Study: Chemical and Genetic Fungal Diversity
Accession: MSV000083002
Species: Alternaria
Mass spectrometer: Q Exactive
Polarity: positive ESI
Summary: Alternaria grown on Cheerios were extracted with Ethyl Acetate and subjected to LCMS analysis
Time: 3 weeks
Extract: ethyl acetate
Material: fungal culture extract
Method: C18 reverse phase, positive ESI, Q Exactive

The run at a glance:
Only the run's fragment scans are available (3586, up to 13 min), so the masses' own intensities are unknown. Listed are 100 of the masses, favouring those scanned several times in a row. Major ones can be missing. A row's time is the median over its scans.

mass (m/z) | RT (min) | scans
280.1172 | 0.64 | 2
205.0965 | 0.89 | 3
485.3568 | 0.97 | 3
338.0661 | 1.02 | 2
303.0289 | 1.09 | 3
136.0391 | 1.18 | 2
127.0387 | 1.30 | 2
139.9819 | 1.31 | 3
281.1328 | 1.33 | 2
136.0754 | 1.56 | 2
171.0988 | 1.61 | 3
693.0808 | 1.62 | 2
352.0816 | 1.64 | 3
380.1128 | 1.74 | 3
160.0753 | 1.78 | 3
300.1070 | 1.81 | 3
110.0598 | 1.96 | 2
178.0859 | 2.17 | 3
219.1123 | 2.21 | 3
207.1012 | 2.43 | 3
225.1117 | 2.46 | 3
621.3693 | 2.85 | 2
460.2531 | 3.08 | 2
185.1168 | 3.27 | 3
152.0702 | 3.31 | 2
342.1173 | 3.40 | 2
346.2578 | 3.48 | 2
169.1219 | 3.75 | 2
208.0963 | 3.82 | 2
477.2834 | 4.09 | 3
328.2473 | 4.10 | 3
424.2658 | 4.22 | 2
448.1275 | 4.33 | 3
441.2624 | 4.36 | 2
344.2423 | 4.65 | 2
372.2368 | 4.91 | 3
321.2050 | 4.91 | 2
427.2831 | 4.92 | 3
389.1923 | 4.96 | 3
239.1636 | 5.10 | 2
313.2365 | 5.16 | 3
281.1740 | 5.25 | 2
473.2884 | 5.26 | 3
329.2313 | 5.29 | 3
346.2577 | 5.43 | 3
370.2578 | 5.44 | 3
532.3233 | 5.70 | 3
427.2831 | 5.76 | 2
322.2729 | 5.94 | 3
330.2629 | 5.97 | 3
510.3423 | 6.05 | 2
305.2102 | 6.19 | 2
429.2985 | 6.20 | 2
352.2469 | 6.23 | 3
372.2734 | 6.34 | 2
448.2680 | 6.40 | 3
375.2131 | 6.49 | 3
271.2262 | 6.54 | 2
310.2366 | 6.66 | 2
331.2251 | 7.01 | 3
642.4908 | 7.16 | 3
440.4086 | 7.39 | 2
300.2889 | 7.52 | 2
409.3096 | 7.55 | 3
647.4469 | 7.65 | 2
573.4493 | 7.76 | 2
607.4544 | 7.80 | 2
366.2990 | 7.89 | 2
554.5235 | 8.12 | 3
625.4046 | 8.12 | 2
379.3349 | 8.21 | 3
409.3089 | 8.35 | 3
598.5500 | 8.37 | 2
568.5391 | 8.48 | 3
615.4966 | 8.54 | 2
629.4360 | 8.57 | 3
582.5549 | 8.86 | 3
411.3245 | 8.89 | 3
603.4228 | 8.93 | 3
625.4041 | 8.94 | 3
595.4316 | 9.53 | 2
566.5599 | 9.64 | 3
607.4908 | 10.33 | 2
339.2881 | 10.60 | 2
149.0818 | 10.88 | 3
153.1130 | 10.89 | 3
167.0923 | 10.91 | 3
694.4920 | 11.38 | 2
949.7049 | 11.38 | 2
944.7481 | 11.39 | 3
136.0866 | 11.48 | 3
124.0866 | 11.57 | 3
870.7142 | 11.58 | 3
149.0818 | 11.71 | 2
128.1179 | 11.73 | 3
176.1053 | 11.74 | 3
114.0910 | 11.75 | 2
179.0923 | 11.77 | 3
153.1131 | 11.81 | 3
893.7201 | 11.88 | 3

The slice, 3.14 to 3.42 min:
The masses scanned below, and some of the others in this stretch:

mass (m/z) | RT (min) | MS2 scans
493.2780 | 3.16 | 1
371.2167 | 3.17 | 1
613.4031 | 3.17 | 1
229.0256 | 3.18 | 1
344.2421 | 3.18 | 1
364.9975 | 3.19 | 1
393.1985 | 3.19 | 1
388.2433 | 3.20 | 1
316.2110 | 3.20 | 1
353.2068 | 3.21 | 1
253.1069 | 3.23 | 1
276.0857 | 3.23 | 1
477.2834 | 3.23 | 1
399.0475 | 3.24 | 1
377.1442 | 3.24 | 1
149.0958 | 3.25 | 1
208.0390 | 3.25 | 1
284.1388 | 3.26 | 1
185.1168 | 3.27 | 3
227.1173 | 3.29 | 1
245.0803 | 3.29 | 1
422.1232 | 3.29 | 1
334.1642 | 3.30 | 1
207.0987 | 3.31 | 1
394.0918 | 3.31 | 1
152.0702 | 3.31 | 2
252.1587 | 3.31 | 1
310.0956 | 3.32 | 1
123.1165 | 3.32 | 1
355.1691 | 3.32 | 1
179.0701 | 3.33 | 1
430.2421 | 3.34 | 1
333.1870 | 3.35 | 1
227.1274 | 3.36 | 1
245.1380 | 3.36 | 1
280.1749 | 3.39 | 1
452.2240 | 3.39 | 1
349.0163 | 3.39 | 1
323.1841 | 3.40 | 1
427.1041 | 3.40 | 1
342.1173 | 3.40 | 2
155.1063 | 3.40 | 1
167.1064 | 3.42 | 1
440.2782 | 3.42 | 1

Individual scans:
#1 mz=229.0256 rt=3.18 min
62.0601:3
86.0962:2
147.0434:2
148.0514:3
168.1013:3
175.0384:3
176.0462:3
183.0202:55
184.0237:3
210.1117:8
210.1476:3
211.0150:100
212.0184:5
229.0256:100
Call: Ion C10H10ClO4+, likely [M+H]+ of C10H9ClO4; structure open.
Annotated peaks: 183.0202: C9H8ClO2+ (CH2O2 lost); 211.0150: C10H8ClO3+ (H2O lost); 229.0256: C10H10ClO4+ precursor

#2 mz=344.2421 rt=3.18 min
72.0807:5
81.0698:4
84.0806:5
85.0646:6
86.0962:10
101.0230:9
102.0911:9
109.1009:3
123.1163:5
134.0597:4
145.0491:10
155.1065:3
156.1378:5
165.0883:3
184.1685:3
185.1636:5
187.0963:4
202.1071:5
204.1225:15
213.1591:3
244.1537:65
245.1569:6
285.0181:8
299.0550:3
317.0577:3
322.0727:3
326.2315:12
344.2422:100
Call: Ion C18H34NO5+, likely [M+H]+ of C18H33NO5; structure open.
Possible structures for C18H33NO5 [M+H]+ (probability): 8% CC(C)OC(=O)CCC(=O)OCCN1C(C)(C)CC(O)CC1(C)C (in silico); 6% COC(C)C(=O)CCC(=O)OCCN1C(C)(C)CC(O)CC1(C)C; 4% CCCOC(=O)CCC(=O)OCCN1C(C)(C)CC(O)CC1(C)C (in silico); 82% not listed
Annotated peaks: 72.0807: C4H10N+; 81.0698: C6H9+; 84.0806: C5H10N+; 85.0646: C5H9O+; 86.0962: C5H12N+; 101.0230: C4H5O3+; 102.0911: C5H12NO+; 109.1009: C8H13+; 123.1163: C9H15+; 134.0597: C8H8NO+; 145.0491: C6H9O4+; 155.1065: C9H15O2+; 156.1378: C9H18NO+; 184.1685: C11H22NO+; 187.0963: C9H15O4+; 202.1071: C9H16NO4+; 204.1225: C9H18NO4+; 244.1537: C12H22NO4+; 326.2315: C18H32NO4+ (H2O lost); 344.2422: C18H34NO5+ precursor

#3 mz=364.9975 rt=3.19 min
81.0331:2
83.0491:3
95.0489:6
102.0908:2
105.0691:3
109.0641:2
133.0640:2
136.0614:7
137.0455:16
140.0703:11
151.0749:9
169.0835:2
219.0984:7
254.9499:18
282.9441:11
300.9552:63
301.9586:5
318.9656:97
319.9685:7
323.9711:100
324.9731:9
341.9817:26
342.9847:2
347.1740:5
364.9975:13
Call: Reads as inorganic or metal-containing ion.

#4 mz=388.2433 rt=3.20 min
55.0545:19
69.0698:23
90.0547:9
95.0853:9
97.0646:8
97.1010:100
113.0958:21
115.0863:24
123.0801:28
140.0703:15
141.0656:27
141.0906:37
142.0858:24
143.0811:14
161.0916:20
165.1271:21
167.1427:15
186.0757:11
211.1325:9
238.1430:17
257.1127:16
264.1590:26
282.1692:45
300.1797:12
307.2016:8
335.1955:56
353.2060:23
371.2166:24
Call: Ion C18H34N3O6+, likely [M+NH4]+ of C18H30N2O6; structure open.
Annotated peaks: 55.0545: C4H7+; 69.0698: C5H9+; 90.0547: C3H8NO2+; 95.0853: C7H11+; 97.0646: C6H9O+; 97.1010: C7H13+; 113.0958: C7H13O+; 115.0863: C5H11N2O+; 123.0801: C8H11O+; 140.0703: C7H10NO2+; 141.0656: C6H9N2O2+; 141.0906: C8H13O2+; 142.0858: C7H12NO2+; 143.0811: C6H11N2O2+; 161.0916: C6H13N2O3+; 165.1271: C11H17O+; 167.1427: C11H19O+; 186.0757: C8H12NO4+; 211.1325: C12H19O3+; 238.1430: C13H20NO3+; 257.1127: C11H17N2O5+; 264.1590: C15H22NO3+; 282.1692: C15H24NO4+; 300.1797: C15H26NO5+ (C3H8N2O lost); 307.2016: C17H27N2O3+; 335.1955: C18H27N2O4+ (2 H2O + NH3 lost); 353.2060: C18H29N2O5+ (H2O + NH3 lost); 371.2166: C18H31N2O6+ (NH3 lost)

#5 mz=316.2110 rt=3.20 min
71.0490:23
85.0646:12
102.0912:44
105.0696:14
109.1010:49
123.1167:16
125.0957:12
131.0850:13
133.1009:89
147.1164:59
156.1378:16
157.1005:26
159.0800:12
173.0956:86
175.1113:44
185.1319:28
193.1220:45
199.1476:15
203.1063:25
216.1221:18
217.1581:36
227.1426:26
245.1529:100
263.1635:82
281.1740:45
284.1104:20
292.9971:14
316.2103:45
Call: Ion formula C16H30NO5+; adduct and structure open.
Annotated peaks: 71.0490: C4H7O+; 85.0646: C5H9O+; 105.0696: C8H9+; 109.1010: C8H13+; 123.1167: C9H15+; 125.0957: C8H13O+; 131.0850: C10H11+; 147.1164: C11H15+; 156.1378: C9H18NO+; 157.1005: C12H13+; 159.0800: C11H11O+; 173.0956: C12H13O+; 185.1319: C14H17+; 199.1476: C15H19+; 203.1063: C13H15O2+; 216.1221: C10H18NO4+; 217.1581: C15H21O+; 227.1426: C16H19O+; 245.1529: C16H21O2+; 263.1635: C16H23O3+ (2 H2O + NH3 lost); 281.1740: C16H25O4+ (H2O + NH3 lost); 316.2103: C16H30NO5+ precursor

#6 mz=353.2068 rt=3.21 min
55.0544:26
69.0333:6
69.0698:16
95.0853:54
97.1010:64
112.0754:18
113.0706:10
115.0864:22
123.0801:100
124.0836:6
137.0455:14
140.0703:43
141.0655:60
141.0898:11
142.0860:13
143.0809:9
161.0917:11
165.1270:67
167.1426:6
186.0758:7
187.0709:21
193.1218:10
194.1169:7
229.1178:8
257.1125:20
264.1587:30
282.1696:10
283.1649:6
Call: Comes out with scan 4, and together they fit one molecule, C18H30N2O6, as [M+NH4]+ there and [M+H-H2O]+ here. From this scan alone: Fragments with one fitting formula: 167.1426 C11H19O+, 165.1270 C11H17O+, 161.0917 C6H13N2O3+, 143.0809 C6H11N2O2+, 142.0860 C7H12NO2+, 141.0655 C6H9N2O2+, 140.0703 C7H10NO2+, 137.0455 C5H5N4O+, 123.0801 C8H11O+, 115.0864 C5H11N2O+, 113.0706 C5H9N2O+, 112.0754 C6H10NO+, 97.1010 C7H13+, 95.0853 C7H11+, 69.0698 C5H9+, 69.0333 C4H5O+, 55.0544 C4H7+. Candidate ion formulas, none certain: C18H29N2O5+ 0.21.

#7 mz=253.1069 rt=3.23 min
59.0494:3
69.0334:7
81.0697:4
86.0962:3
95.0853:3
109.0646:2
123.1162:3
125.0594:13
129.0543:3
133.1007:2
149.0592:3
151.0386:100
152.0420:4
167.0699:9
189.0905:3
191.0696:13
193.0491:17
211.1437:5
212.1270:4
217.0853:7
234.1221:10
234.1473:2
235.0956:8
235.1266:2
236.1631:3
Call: Ion C13H17O5+, likely [M+H]+ of C13H16O5; structure open.
Annotated peaks: 69.0334: C4H5O+; 81.0697: C6H9+; 125.0594: C7H9O2+; 151.0386: C8H7O3+; 167.0699: C9H11O3+ (C4H6O2 lost); 191.0696: C11H11O3+ (C2H6O2 lost); 193.0491: C10H9O4+ (C3H8O lost); 217.0853: C13H13O3+ (2 H2O lost); 235.0956: C13H15O4+ (H2O lost)

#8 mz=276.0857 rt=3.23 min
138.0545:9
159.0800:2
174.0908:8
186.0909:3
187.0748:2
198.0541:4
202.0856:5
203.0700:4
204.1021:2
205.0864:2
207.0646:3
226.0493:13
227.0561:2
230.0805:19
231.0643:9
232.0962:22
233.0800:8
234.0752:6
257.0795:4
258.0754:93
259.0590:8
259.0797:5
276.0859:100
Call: Ion formula C14H14NO5+; adduct and structure open.
Annotated peaks: 138.0545: C7H8NO2+; 174.0908: C11H12NO+; 202.0856: C12H12NO2+ (C2H2O3 lost); 203.0700: C12H11O3+ (C2H3NO2 lost); 226.0493: C13H8NO3+; 230.0805: C13H12NO3+ (CH2O2 lost); 231.0643: C13H11O4+ (CH3NO lost); 232.0962: C13H14NO3+ (CO2 lost); 233.0800: C13H13O4+ (HNCO lost); 234.0752: C12H12NO4+ (C2H2O lost); 258.0754: C14H12NO4+ (H2O lost); 259.0590: C14H11O5+ (NH3 lost); 276.0859: C14H14NO5+ precursor

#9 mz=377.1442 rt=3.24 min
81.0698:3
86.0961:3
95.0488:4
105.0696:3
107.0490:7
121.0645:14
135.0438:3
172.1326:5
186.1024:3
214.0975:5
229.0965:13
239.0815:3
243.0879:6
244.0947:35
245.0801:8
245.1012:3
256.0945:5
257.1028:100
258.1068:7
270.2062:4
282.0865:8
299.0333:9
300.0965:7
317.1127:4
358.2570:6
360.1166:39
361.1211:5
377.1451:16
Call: [M+H]+ of C17H20N4O6, probably Riboflavin, Cc1cc2nc3c(=O)[nH]c(=O)nc-3n(CC(O)C(O)C(O)CO)c2cc1C.
Possible structures for C17H20N4O6 [M+H]+ (probability): 77% Riboflavin, Cc1cc2nc3c(=O)[nH]c(=O)nc-3n(CC(O)C(O)C(O)CO)c2cc1C; 23% not listed
Annotated peaks: 95.0488: C6H7O+; 107.0490: C7H7O+; 121.0645: C8H9O+; 214.0975: C12H12N3O+; 229.0965: C13H13N2O2+; 243.0879: C12H11N4O2+ (piece *n1c2nc(=O)[nH]c(=O)c-2nc2cc(C)c(C)cc21); 244.0947: C12H12N4O2+•; 245.0801: C14H13O4+; 257.1028: C13H13N4O2+ (piece *Cn1c2nc(=O)[nH]c(=O)c-2nc2cc(C)c(C)cc21); 282.0865: C15H12N3O3+; 300.0965: C15H14N3O4+ (C2H7NO2 lost); 317.1127: C16H17N2O5+ (CH4N2O lost); 377.1451: C17H21N4O6+ precursor

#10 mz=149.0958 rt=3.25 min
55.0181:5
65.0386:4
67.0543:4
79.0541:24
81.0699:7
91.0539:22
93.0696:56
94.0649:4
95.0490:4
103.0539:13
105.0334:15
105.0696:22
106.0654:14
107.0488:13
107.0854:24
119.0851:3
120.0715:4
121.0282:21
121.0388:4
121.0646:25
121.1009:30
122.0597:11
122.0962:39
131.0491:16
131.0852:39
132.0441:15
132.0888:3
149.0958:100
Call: Ion formula C10H13O+; adduct and structure open.
Annotated peaks: 55.0181: C3H3O+ (C7H10 lost); 65.0386: C5H5+ (C5H8O lost); 67.0543: C5H7+ (C5H6O lost); 79.0541: C6H7+ (C4H6O lost); 81.0699: C6H9+ (C4H4O lost); 91.0539: C7H7+ (C3H6O lost); 93.0696: C7H9+ (C3H4O lost); 95.0490: C6H7O+ (C4H6 lost); 103.0539: C8H7+ (C2H6O lost); 105.0334: C7H5O+ (C3H8 lost); 105.0696: C8H9+ (C2H4O lost); 107.0488: C7H7O+ (C3H6 lost); 107.0854: C8H11+ (C2H2O lost); 119.0851: C9H11+ (CH2O lost); 121.0646: C8H9O+ (C2H4 lost); 131.0852: C10H11+ (H2O lost); 149.0958: C10H13O+ precursor

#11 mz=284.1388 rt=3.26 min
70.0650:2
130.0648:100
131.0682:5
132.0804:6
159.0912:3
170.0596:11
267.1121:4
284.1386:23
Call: Putatively cyclo(L-Trp-L-Pro) (C16H17N3O2, [M+H]+): O=C1NC(Cc2c[nH]c3ccccc23)C(=O)N2CCCC12.
Annotated peaks: 130.0648: C9H8N+ indolylmethyl (quinolinium); 132.0804: C9H10N+ (piece *Cc1c[nH]c2ccccc12); 159.0912: C10H11N2+ tryptophan immonium; 170.0596: C11H8NO+; 284.1386: C16H18N3O2+ precursor

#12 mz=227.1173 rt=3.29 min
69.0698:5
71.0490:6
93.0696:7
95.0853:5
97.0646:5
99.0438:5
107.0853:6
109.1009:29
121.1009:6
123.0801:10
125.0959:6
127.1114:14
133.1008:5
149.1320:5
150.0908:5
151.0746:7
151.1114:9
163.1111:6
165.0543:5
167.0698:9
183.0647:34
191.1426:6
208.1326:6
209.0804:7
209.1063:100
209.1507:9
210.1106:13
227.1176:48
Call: Ion formula C14H15N2O+; adduct and structure open.
Annotated peaks: 69.0698: C5H9+; 71.0490: C4H7O+; 93.0696: C7H9+; 95.0853: C7H11+; 97.0646: C6H9O+; 107.0853: C8H11+; 123.0801: C8H11O+; 150.0908: C9H12NO+ (C5H3N lost); 209.1063: C14H13N2+ (H2O lost); 227.1176: C14H15N2O+ precursor

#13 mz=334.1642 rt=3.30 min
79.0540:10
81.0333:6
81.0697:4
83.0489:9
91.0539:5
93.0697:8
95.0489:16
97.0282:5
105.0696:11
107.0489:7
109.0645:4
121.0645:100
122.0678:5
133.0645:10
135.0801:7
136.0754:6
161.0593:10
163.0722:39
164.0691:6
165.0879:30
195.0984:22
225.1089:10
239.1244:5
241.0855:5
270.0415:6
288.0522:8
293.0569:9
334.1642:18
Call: Best ion formula, uncertain: C18H24NO5+.
Annotated peaks: 79.0540: C6H7+; 81.0333: C5H5O+; 81.0697: C6H9+; 83.0489: C5H7O+; 91.0539: C7H7+; 93.0697: C7H9+; 95.0489: C6H7O+; 97.0282: C5H5O2+; 105.0696: C8H9+; 107.0489: C7H7O+; 109.0645: C7H9O+; 121.0645: C8H9O+; 133.0645: C9H9O+; 135.0801: C9H11O+; 136.0754: C8H10NO+; 161.0593: C10H9O2+; 241.0855: C15H13O3+; 334.1642: C18H24NO5+ precursor

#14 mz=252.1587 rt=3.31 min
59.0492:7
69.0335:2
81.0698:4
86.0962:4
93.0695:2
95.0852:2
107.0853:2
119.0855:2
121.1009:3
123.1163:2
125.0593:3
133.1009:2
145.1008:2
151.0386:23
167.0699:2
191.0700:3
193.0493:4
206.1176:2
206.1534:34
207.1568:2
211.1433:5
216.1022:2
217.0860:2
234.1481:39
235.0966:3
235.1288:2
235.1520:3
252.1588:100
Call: Ion formula C14H22NO3+; adduct and structure open.
Annotated peaks: 59.0492: C3H7O+; 69.0335: C4H5O+; 81.0698: C6H9+; 86.0962: C5H12N+; 93.0695: C7H9+; 95.0852: C7H11+; 107.0853: C8H11+; 119.0855: C9H11+; 123.1163: C9H15+; 125.0593: C7H9O2+; 145.1008: C11H13+; 151.0386: C8H7O3+; 167.0699: C9H11O3+ (C5H11N lost); 206.1176: C12H16NO2+ (C2H6O lost); 206.1534: C13H20NO+ (CH2O2 lost); 234.1481: C14H20NO2+ (H2O lost); 252.1588: C14H22NO3+ precursor

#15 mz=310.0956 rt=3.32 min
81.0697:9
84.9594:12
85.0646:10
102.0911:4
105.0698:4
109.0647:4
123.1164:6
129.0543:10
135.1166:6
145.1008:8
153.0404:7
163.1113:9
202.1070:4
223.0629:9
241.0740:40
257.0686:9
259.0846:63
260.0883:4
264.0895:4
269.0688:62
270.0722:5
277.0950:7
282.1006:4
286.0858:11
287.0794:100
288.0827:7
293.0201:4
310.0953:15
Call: Fragments with one fitting formula: 163.1113 C11H15O+, 145.1008 C11H13+, 135.1166 C10H15+, 129.0543 C6H9O3+, 123.1164 C9H15+, 85.0646 C5H9O+, 81.0697 C6H9+.

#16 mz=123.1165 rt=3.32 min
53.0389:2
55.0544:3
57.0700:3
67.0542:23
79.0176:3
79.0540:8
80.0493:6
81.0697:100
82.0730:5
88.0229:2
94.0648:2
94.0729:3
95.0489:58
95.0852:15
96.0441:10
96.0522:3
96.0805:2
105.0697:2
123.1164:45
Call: Ion formula C9H15+; adduct and structure open.
Annotated peaks: 67.0542: C5H7+ (C4H8 lost); 79.0540: C6H7+ (C3H8 lost); 81.0697: C6H9+ (C3H6 lost); 95.0852: C7H11+ (C2H4 lost); 123.1164: C9H15+ precursor

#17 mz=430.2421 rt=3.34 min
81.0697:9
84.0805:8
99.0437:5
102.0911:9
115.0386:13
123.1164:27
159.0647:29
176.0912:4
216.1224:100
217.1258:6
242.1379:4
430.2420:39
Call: Ion formula C21H36NO8+; adduct and structure open.
Annotated peaks: 81.0697: C6H9+; 84.0805: C5H10N+; 99.0437: C5H7O2+; 102.0911: C5H12NO+; 115.0386: C5H7O3+; 123.1164: C9H15+; 159.0647: C7H11O4+; 176.0912: C7H14NO4+; 216.1224: C10H18NO4+; 242.1379: C12H20NO4+; 430.2420: C21H36NO8+ precursor

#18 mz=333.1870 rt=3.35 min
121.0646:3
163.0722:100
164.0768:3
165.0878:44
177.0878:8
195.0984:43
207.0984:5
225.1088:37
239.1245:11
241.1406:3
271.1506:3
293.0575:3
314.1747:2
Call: Ion C12H25N6O5+, likely [M+H]+ of C12H24N6O5; structure open.
Possible structures for C12H24N6O5 [M+H]+ (probability): 47% COCN(COC)c1nc(NCO)nc(N(COC)COC)n1; 30% COCNc1nc(N(CO)COC)nc(N(COC)COC)n1; 23% not listed
Annotated peaks: 163.0722: C6H7N6+; 165.0878: C6H9N6+; 177.0878: C7H9N6+; 239.1245: C9H15N6O2+

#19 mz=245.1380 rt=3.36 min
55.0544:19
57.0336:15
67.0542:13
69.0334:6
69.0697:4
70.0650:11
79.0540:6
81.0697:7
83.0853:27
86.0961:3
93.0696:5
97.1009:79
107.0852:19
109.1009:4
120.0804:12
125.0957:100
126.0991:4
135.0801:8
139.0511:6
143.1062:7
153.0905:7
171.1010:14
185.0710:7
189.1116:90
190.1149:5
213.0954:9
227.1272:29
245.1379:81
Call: Level 4: C12H21O5+.
Annotated peaks: 55.0544: C4H7+; 57.0336: C3H5O+; 67.0542: C5H7+; 69.0334: C4H5O+; 69.0697: C5H9+; 79.0540: C6H7+; 81.0697: C6H9+; 83.0853: C6H11+; 93.0696: C7H9+; 97.1009: C7H13+; 107.0852: C8H11+; 109.1009: C8H13+; 125.0957: C8H13O+; 135.0801: C9H11O+; 143.1062: C8H15O2+; 153.0905: C9H13O2+ (C3H8O3 lost); 171.1010: C9H15O3+ (C3H6O2 lost); 189.1116: C9H17O4+ (C3H4O lost); 227.1272: C12H19O4+ (H2O lost); 245.1379: C12H21O5+ precursor

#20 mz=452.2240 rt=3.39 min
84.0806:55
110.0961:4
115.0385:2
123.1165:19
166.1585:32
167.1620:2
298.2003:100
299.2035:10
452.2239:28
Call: Tentatively COC(=O)CCC(=O)OCCN1C(C)(C)CC(OC(=O)CCC(=O)OC)CC1(C)C (C21H35NO8, [M+Na]+).
Possible structures for C21H35NO8 [M+Na]+ (probability): 52% COC(=O)CCC(=O)OCCN1C(C)(C)CC(OC(=O)CCC(=O)OC)CC1(C)C; 48% not listed
Annotated peaks: 84.0806: C5H10N+; 110.0961: C7H12N+; 123.1165: C9H15+; 166.1585: C11H20N+; 298.2003: C16H28NO4+; 452.2239: C21H35NNaO8+ precursor

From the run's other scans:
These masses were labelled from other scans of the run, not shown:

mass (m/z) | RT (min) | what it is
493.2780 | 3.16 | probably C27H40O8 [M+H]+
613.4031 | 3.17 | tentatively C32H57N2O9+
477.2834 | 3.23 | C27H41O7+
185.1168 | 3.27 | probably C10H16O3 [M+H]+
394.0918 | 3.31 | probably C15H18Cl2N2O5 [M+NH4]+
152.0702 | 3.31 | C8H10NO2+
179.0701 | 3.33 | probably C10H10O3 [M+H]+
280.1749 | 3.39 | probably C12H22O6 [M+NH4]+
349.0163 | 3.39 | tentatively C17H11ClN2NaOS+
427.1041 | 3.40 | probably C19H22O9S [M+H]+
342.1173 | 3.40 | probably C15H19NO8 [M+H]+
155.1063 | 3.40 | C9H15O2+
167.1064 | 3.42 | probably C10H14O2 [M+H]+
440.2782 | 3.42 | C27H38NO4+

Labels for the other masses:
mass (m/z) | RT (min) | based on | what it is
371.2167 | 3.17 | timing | probably [M+H]+ of the molecule that gives 388.2433 (C18H30N2O6)
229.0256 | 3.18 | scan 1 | probably C10H9ClO4 [M+H]+
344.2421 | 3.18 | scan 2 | probably C18H33NO5 [M+H]+
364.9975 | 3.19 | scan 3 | probably an inorganic or metal-containing ion
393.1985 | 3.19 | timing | probably [M+Na]+ of the molecule that gives 388.2433 (C18H30N2O6)
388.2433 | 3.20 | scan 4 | probably C18H30N2O6 [M+NH4]+
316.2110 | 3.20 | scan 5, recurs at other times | C16H30NO5+ (perhaps background, or a peak's tail)
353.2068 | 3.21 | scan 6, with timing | probably [M+H-H2O]+ of the molecule that gives 388.2433 (C18H30N2O6)
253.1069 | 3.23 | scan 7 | probably C13H16O5 [M+H]+
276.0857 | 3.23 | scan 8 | C14H14NO5+
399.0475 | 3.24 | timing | probably [M+Na]+ of the molecule that gives 394.0918 (C15H18Cl2N2O5)
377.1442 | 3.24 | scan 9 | likely Riboflavin, C17H20N4O6 [M+H]+
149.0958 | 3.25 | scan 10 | C10H13O+
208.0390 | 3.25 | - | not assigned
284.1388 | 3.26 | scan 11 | putatively cyclo(L-Trp-L-Pro), C16H17N3O2 [M+H]+
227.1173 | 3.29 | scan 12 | C14H15N2O+
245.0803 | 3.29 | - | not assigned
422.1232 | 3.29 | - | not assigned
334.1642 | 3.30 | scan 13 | tentatively C18H24NO5+
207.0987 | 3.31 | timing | probably [M+Na]+ of the molecule that gives 185.1168 (C10H16O3)
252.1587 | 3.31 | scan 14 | C14H22NO3+
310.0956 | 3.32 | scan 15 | not assigned
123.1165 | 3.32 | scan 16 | C9H15+
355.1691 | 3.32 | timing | probably [M+Na]+ of the molecule that gives 333.1870 (C12H24N6O5)
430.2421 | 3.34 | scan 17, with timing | probably [M+H]+ of the molecule that gives 452.2240 (C21H35NO8), usually a lab contaminant
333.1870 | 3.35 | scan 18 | probably C12H24N6O5 [M+H]+
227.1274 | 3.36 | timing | probably [M+H-2H2O]+ of the molecule that gives 280.1749 (C12H22O6)
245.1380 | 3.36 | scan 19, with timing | probably [M+H-H2O]+ of the molecule that gives 280.1749 (C12H22O6)
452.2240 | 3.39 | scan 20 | tentatively COC(=O)CCC(=O)OCCN1C(C)(C)CC(OC(=O)CCC(=O)OC)CC1(C)C, C21H35NO8 [M+Na]+, usually a lab contaminant
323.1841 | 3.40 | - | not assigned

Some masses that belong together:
- At 3.20 min, 4 masses probably come from one molecule, C18H30N2O6: 388.2433 [M+NH4]+, 371.2167 [M+H]+, 393.1985 [M+Na]+ and 353.2068 [M+H-H2O]+.
- At 3.27 min, 2 masses probably come from one molecule, C10H16O3: 185.1168 [M+H]+ and 207.0987 [M+Na]+.
- At 3.31 min, 2 masses probably come from one molecule, C15H18Cl2N2O5: 394.0918 [M+NH4]+ and 399.0475 [M+Na]+.
- At 3.35 min, 2 masses probably come from one molecule, C12H24N6O5: 333.1870 [M+H]+ and 355.1691 [M+Na]+.
- At 3.39 min, 3 masses probably come from one molecule, C12H22O6: 280.1749 [M+NH4]+, 245.1380 [M+H-H2O]+ and 227.1274 [M+H-2H2O]+.
- At 3.39 min, 2 masses probably come from one molecule, tentatively COC(=O)CCC(=O)OCCN1C(C)(C)CC(OC(=O)CCC(=O)OC)CC1(C)C (C21H35NO8), usually a lab contaminant: 452.2240 [M+Na]+ and 430.2421 [M+H]+.